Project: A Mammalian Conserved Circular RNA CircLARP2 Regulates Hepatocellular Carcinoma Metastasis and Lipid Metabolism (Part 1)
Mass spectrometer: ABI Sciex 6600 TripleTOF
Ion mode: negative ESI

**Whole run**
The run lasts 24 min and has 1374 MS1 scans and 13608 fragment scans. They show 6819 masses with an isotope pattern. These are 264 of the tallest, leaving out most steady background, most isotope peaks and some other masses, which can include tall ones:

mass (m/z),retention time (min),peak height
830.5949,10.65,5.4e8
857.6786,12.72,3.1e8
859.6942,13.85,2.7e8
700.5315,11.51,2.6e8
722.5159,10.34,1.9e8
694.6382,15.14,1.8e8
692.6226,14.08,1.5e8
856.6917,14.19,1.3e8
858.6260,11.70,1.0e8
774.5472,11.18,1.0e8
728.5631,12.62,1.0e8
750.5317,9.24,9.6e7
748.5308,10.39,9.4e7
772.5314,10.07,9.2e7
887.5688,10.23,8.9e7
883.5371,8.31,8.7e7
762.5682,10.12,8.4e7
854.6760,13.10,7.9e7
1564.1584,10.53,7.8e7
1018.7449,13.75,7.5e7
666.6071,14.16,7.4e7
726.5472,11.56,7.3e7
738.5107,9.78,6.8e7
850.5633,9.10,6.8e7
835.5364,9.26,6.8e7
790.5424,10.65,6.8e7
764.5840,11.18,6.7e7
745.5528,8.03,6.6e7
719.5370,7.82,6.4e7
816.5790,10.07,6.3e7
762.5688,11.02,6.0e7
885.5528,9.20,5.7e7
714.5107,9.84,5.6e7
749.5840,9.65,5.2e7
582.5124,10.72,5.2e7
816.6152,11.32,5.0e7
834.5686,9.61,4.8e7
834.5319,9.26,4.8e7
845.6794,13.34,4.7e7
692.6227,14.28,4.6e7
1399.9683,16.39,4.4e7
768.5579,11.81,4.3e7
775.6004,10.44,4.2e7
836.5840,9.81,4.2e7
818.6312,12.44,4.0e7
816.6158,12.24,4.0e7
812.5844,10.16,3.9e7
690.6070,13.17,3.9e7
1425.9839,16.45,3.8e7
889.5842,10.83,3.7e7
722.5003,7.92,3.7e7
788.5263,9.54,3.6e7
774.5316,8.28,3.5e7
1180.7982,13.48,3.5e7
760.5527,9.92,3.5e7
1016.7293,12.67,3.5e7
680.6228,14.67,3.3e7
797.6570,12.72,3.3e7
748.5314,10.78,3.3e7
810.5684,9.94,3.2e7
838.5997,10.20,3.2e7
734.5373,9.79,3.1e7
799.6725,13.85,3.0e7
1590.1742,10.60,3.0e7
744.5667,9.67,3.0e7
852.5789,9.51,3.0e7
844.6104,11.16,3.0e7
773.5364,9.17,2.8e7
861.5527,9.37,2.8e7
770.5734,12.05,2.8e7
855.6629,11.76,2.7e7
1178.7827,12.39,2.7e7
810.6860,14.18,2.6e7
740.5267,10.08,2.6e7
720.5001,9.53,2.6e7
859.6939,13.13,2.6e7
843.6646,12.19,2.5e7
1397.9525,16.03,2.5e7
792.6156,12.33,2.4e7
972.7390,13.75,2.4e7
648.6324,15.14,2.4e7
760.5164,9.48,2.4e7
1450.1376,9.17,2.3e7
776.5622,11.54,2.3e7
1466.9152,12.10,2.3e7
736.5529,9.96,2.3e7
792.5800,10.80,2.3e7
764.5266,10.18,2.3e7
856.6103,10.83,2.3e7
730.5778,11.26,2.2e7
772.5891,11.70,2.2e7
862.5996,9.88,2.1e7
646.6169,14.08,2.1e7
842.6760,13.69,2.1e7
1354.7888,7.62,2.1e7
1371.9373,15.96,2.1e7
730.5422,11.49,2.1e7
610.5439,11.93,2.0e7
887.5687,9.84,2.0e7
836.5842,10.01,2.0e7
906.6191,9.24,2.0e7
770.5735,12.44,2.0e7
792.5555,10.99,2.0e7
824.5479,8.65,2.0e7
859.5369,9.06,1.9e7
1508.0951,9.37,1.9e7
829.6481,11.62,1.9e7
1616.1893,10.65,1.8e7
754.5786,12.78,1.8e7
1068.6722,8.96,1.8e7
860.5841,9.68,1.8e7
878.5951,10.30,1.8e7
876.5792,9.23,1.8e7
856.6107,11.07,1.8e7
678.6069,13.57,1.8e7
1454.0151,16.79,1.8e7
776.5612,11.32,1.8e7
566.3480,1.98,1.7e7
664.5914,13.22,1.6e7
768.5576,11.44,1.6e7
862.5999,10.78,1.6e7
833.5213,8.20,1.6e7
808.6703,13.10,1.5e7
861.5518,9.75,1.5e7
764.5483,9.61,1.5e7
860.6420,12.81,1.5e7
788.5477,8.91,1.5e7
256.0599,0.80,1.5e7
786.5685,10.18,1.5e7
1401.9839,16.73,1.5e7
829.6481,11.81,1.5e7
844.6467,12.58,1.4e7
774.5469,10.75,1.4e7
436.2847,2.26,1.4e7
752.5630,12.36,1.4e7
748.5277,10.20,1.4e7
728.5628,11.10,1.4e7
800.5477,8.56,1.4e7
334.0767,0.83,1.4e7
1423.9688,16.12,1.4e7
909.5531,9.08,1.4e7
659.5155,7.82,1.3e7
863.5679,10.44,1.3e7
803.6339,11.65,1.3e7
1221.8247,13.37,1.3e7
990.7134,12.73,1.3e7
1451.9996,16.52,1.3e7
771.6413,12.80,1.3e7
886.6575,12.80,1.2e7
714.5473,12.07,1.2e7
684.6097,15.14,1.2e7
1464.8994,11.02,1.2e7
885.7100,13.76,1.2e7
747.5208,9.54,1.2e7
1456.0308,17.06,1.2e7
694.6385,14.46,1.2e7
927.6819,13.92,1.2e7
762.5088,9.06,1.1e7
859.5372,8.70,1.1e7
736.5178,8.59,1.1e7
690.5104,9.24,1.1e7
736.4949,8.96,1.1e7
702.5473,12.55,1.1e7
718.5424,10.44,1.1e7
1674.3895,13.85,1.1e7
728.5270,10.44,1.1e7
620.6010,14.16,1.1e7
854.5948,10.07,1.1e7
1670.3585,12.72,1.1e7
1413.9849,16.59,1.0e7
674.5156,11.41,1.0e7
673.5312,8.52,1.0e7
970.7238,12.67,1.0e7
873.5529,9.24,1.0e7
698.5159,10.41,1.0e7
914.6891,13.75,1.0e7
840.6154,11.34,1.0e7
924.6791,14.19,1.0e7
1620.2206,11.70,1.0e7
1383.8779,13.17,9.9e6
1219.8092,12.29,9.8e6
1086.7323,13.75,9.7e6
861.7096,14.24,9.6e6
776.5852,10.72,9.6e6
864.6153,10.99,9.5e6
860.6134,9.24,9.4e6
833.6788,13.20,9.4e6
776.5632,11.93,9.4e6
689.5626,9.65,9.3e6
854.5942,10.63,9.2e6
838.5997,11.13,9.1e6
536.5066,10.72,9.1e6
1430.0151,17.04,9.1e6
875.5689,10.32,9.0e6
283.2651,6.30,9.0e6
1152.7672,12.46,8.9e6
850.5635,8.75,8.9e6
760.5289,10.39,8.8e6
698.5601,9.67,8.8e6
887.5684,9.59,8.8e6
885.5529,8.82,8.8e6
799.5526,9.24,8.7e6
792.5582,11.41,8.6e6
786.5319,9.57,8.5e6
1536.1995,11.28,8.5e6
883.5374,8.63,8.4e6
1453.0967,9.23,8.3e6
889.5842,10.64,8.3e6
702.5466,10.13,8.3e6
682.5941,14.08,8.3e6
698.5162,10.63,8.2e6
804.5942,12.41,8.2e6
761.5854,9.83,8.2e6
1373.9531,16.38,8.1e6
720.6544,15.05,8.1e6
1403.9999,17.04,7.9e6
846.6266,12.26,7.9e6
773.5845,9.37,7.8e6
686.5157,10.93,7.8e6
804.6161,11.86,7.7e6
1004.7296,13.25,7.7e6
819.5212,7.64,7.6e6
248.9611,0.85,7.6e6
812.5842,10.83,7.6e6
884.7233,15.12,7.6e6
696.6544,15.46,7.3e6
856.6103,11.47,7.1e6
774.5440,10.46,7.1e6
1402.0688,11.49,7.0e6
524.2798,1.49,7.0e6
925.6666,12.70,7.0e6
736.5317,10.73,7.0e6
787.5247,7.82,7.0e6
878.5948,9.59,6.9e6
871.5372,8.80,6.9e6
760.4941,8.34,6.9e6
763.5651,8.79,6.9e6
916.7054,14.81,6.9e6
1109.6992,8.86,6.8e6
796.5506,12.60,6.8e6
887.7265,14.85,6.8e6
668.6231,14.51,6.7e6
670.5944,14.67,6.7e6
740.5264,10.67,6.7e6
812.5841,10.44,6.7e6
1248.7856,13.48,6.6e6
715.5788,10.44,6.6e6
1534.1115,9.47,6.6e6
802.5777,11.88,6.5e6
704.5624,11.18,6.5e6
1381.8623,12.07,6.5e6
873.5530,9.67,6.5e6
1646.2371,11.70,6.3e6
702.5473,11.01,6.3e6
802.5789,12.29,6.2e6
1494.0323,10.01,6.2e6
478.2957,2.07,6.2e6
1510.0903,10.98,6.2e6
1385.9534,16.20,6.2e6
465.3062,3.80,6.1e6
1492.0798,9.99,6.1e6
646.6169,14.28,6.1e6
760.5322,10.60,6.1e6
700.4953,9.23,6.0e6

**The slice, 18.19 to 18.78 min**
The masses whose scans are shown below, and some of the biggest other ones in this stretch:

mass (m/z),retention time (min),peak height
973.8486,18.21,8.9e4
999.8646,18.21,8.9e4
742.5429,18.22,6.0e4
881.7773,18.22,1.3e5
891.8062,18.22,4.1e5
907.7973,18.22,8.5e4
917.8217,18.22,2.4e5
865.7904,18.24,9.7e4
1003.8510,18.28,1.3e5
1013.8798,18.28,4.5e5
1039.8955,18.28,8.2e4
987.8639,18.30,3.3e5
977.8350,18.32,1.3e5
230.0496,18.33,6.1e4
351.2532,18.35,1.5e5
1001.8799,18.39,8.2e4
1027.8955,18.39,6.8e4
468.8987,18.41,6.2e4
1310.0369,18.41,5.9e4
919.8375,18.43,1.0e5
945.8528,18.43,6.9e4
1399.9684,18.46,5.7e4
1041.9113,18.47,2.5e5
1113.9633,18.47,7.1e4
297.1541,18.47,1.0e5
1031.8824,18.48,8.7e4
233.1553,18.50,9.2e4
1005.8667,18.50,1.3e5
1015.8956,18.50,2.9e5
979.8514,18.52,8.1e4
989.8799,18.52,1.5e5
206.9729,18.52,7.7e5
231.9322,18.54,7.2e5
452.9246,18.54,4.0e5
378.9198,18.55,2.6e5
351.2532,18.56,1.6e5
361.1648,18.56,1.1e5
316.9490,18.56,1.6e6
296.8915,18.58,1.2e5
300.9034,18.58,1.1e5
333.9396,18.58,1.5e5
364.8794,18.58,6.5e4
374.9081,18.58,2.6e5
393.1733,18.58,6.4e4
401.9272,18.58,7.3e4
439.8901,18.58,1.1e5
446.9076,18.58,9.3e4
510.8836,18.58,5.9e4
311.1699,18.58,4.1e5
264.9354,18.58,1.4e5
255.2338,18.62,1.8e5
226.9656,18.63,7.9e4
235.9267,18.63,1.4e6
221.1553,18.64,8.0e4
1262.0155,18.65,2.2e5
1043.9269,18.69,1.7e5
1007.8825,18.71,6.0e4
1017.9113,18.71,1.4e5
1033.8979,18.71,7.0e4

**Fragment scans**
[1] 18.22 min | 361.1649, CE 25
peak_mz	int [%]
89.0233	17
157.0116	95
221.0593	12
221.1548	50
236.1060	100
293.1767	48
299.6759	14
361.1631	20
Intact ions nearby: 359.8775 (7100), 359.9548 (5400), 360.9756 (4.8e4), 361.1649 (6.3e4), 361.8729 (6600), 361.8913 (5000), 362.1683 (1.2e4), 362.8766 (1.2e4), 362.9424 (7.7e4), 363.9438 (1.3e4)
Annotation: Likely formula C17H26O4 ([M-H+HCOONa]-, ion C18H26NaO6-). Another ion of the same compound would help confirm this.
Peak assignments: 361.1631 = C18H26NaO6- precursor | 293.1767 = C17H25O4- loss of CHNaO2 | 236.1060 = C13H16O4-• | 221.1548 = C14H21O2- loss of C4H5NaO4 | 157.0116 = C4H6NaO5-

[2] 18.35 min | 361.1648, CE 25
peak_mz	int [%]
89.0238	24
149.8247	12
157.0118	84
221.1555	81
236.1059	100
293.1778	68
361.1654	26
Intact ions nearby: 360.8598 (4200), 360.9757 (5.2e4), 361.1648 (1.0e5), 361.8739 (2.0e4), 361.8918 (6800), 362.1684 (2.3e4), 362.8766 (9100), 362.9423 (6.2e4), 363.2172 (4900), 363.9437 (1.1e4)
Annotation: Likely formula C17H26O4 ([M-H+HCOONa]-, ion C18H26NaO6-). Another ion of the same compound would help confirm this.
Peak assignments: 361.1654 = C18H26NaO6- precursor | 236.1059 = C13H16O4-• | 221.1555 = C14H21O2- loss of C4H5NaO4 | 157.0118 = C4H6NaO5- | 89.0238 = C3H5O3-

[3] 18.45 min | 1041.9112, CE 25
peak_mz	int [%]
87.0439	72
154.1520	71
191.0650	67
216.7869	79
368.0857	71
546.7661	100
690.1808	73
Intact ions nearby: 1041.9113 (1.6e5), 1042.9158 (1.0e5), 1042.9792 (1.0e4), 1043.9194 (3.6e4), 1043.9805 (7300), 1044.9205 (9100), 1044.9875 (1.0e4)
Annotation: Ion formula probably C66H121O8-. Some main peaks are unassigned, so the spectrum may be mixed.

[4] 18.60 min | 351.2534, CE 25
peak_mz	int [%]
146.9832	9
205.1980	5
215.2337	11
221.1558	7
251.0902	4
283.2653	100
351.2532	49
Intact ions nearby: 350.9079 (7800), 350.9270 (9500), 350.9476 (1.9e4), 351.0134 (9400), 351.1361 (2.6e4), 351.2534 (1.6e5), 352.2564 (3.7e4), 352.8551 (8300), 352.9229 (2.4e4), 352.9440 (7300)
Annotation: Ion formula probably C19H36NaO4-. Another ion of the same compound would help confirm this.
Peak assignments: 351.2532 = C19H36NaO4- precursor | 283.2653 = C18H35O2- loss of CHNaO2

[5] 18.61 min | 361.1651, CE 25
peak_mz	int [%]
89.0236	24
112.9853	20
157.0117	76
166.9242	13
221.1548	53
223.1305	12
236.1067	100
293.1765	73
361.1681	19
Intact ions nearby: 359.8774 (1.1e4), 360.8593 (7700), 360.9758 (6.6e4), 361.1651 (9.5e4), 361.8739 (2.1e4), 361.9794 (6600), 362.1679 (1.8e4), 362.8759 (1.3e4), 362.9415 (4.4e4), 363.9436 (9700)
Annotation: Likely formula C17H26O4 ([M-H+HCOONa]-, ion C18H26NaO6-). Another ion of the same compound would help confirm this.
Peak assignments: 361.1681 = C18H26NaO6- precursor | 293.1765 = C17H25O4- loss of CHNaO2 | 236.1067 = C13H16O4-• | 221.1548 = C14H21O2- loss of C4H5NaO4 | 157.0117 = C4H6NaO5- | 112.9853 = C2H2NaO4-

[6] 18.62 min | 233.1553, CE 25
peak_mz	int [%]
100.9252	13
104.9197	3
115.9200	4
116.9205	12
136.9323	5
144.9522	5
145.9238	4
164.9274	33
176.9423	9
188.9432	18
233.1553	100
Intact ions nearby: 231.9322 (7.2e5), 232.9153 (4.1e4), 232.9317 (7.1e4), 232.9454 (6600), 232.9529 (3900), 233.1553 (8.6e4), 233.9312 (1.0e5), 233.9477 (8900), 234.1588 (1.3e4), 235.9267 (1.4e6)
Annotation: Likely inorganic or metal-containing ion. The spectrum may be mixed.

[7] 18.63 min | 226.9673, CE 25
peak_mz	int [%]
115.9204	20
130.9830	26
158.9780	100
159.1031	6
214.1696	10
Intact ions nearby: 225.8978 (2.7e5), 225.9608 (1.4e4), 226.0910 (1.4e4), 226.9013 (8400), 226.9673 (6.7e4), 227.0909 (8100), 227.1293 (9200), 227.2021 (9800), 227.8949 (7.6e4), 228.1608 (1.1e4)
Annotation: Likely inorganic or metal-containing ion.

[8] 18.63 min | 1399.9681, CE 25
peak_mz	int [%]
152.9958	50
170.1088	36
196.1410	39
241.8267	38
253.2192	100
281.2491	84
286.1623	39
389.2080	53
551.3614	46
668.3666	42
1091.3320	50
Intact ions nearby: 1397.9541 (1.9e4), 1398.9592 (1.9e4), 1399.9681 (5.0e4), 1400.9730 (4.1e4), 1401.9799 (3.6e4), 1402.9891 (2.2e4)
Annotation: Ion formula probably C77H141O17P2-. This scan alone may not settle the call.

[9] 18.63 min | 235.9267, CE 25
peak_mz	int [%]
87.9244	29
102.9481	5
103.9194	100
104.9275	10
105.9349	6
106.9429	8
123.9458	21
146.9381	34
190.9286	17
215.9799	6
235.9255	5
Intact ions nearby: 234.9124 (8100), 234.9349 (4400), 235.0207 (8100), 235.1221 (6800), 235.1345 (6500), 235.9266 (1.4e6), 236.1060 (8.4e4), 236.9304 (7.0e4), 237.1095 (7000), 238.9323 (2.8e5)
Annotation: Likely inorganic or metal-containing ion.

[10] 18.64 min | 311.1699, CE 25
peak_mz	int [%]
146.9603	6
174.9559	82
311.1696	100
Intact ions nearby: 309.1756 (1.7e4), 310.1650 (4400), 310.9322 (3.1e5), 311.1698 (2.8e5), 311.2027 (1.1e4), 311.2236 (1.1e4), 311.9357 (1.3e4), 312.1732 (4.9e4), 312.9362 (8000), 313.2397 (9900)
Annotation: Ion formula probably C17H27O3S-. This spectrum alone may not be enough to confirm it. The spectrum may be mixed.

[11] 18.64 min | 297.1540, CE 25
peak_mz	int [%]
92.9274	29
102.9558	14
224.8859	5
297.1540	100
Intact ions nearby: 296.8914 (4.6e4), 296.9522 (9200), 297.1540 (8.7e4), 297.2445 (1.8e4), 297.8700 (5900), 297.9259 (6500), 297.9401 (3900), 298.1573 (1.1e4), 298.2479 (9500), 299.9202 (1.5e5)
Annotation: Likely inorganic or metal-containing ion. This scan alone may not settle the call.

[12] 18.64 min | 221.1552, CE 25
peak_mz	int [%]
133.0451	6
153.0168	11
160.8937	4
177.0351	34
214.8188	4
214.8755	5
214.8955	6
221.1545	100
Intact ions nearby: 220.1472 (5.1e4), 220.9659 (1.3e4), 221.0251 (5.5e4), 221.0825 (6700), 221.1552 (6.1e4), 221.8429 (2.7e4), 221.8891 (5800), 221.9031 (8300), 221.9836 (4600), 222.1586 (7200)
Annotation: Ion formula C14H21O2-; adduct and structure open. Possibly formed in the source. The spectrum may be mixed.

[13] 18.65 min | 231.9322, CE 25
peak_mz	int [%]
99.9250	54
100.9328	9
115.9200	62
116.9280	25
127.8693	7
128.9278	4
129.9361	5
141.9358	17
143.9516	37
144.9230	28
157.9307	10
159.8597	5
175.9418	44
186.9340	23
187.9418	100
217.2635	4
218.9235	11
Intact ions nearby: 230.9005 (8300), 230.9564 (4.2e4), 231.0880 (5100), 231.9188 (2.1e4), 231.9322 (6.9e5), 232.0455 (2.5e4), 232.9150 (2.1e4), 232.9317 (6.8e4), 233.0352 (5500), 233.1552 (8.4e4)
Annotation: Likely inorganic or metal-containing ion.

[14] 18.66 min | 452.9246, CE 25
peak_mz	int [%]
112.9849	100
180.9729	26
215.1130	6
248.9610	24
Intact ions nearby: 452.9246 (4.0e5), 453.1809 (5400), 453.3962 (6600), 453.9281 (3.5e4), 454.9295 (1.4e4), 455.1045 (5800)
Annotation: Likely inorganic or metal-containing ion.

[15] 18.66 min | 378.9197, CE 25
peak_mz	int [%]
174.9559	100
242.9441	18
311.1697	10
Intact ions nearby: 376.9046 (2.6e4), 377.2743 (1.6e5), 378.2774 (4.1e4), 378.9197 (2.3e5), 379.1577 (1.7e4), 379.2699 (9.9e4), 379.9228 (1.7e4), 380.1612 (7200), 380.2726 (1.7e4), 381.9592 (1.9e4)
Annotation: Likely inorganic or metal-containing ion.

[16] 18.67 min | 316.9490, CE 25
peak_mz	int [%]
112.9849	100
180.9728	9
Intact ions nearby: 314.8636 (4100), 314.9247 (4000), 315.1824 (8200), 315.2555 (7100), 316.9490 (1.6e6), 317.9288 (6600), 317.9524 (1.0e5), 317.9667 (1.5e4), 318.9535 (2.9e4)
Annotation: Reads as salt cluster ion (C5HO6F6Na2-).

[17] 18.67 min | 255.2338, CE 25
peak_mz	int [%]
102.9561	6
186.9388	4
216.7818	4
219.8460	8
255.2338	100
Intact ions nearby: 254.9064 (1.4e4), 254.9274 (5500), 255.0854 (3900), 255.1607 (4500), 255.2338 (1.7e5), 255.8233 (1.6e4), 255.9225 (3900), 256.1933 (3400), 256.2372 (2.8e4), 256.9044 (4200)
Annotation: Ion formula probably C16H31O2-. This scan alone may not settle the call.

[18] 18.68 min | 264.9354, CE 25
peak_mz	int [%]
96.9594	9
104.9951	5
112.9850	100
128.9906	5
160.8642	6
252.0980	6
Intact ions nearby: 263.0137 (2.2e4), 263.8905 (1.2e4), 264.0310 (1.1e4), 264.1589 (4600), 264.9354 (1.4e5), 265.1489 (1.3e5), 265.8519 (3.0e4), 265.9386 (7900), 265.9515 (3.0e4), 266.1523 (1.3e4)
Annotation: Likely inorganic or metal-containing ion.

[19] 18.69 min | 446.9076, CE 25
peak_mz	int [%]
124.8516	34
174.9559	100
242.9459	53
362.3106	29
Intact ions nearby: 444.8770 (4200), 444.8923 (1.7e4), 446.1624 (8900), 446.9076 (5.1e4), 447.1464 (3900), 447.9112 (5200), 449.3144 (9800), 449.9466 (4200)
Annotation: Likely inorganic or metal-containing ion.

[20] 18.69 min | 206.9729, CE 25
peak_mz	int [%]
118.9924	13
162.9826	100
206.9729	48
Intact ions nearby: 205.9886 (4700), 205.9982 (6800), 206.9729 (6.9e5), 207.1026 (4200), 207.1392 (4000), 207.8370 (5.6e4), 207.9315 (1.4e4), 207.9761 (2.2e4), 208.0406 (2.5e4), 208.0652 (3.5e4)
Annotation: Likely inorganic or metal-containing ion.

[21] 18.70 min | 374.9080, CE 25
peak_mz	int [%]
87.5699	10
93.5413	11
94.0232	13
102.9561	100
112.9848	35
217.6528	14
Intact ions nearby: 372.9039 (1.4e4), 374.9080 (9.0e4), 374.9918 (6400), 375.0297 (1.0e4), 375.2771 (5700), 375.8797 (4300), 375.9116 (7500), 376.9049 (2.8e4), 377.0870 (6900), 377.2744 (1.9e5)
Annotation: Reads as salt cluster ion (C5H5O10ClNa5-).

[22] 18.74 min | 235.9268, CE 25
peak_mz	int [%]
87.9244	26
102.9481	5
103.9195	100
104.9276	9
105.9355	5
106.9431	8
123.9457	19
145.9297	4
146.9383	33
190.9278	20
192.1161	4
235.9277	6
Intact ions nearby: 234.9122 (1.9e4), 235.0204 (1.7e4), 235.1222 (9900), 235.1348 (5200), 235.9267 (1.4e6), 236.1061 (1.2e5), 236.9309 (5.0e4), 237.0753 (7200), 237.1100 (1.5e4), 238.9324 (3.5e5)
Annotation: Likely inorganic or metal-containing ion.

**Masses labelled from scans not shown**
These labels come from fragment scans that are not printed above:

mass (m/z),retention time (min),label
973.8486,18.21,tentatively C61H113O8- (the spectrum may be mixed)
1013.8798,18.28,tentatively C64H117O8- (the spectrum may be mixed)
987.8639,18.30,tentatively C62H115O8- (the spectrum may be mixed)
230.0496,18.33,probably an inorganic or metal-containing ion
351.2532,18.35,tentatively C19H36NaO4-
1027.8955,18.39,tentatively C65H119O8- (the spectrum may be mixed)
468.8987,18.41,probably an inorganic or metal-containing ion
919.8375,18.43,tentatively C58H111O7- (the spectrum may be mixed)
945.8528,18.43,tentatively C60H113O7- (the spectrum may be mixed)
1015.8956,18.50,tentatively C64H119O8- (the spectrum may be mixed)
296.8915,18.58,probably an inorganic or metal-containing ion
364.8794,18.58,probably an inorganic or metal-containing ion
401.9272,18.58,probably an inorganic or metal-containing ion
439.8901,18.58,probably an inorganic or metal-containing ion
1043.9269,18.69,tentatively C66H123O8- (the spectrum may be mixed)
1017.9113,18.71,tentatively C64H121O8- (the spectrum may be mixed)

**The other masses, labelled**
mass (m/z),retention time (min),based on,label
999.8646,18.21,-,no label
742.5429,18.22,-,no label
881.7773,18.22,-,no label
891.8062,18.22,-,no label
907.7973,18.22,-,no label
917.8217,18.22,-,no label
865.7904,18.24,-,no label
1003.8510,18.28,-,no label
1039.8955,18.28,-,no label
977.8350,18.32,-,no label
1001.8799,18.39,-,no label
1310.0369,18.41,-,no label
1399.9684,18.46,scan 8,tentatively C77H141O17P2-
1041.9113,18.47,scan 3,tentatively C66H121O8- (the spectrum may be mixed)
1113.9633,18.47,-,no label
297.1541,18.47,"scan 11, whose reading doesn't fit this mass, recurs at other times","no label (perhaps background, or a peak's tail)"
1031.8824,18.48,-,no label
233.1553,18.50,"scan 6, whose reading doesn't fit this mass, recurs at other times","no label (perhaps background, or a peak's tail)"
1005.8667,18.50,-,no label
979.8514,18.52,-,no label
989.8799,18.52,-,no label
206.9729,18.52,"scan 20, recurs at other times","probably an inorganic or metal-containing ion (perhaps background, or a peak's tail)"
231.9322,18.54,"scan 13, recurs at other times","probably an inorganic or metal-containing ion (perhaps background, or a peak's tail)"
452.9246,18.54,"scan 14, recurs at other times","probably an inorganic or metal-containing ion (perhaps background, or a peak's tail)"
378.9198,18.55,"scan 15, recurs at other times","probably an inorganic or metal-containing ion (perhaps background, or a peak's tail)"
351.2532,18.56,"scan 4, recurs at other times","tentatively C19H36NaO4- (perhaps background, or a peak's tail)"
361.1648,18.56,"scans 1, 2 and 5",probably C17H26O4 [M-H+HCOONa]-
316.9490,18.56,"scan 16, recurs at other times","probably a salt cluster ion (perhaps background, or a peak's tail)"
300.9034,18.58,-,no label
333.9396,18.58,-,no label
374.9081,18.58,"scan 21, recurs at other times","probably a salt cluster ion (perhaps background, or a peak's tail)"
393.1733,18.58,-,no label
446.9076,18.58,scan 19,probably an inorganic or metal-containing ion
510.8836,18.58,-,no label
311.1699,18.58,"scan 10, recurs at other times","tentatively C17H27O3S- (the spectrum may be mixed) (perhaps background, or a peak's tail)"
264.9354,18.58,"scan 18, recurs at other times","probably an inorganic or metal-containing ion (perhaps background, or a peak's tail)"
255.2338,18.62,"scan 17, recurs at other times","tentatively C16H31O2- (perhaps background, or a peak's tail)"
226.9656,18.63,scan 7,probably an inorganic or metal-containing ion
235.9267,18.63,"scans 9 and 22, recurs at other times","probably an inorganic or metal-containing ion (perhaps background, or a peak's tail)"
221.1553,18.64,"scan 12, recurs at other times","probably C14H21O2- (the spectrum may be mixed) (perhaps background, or a peak's tail)"
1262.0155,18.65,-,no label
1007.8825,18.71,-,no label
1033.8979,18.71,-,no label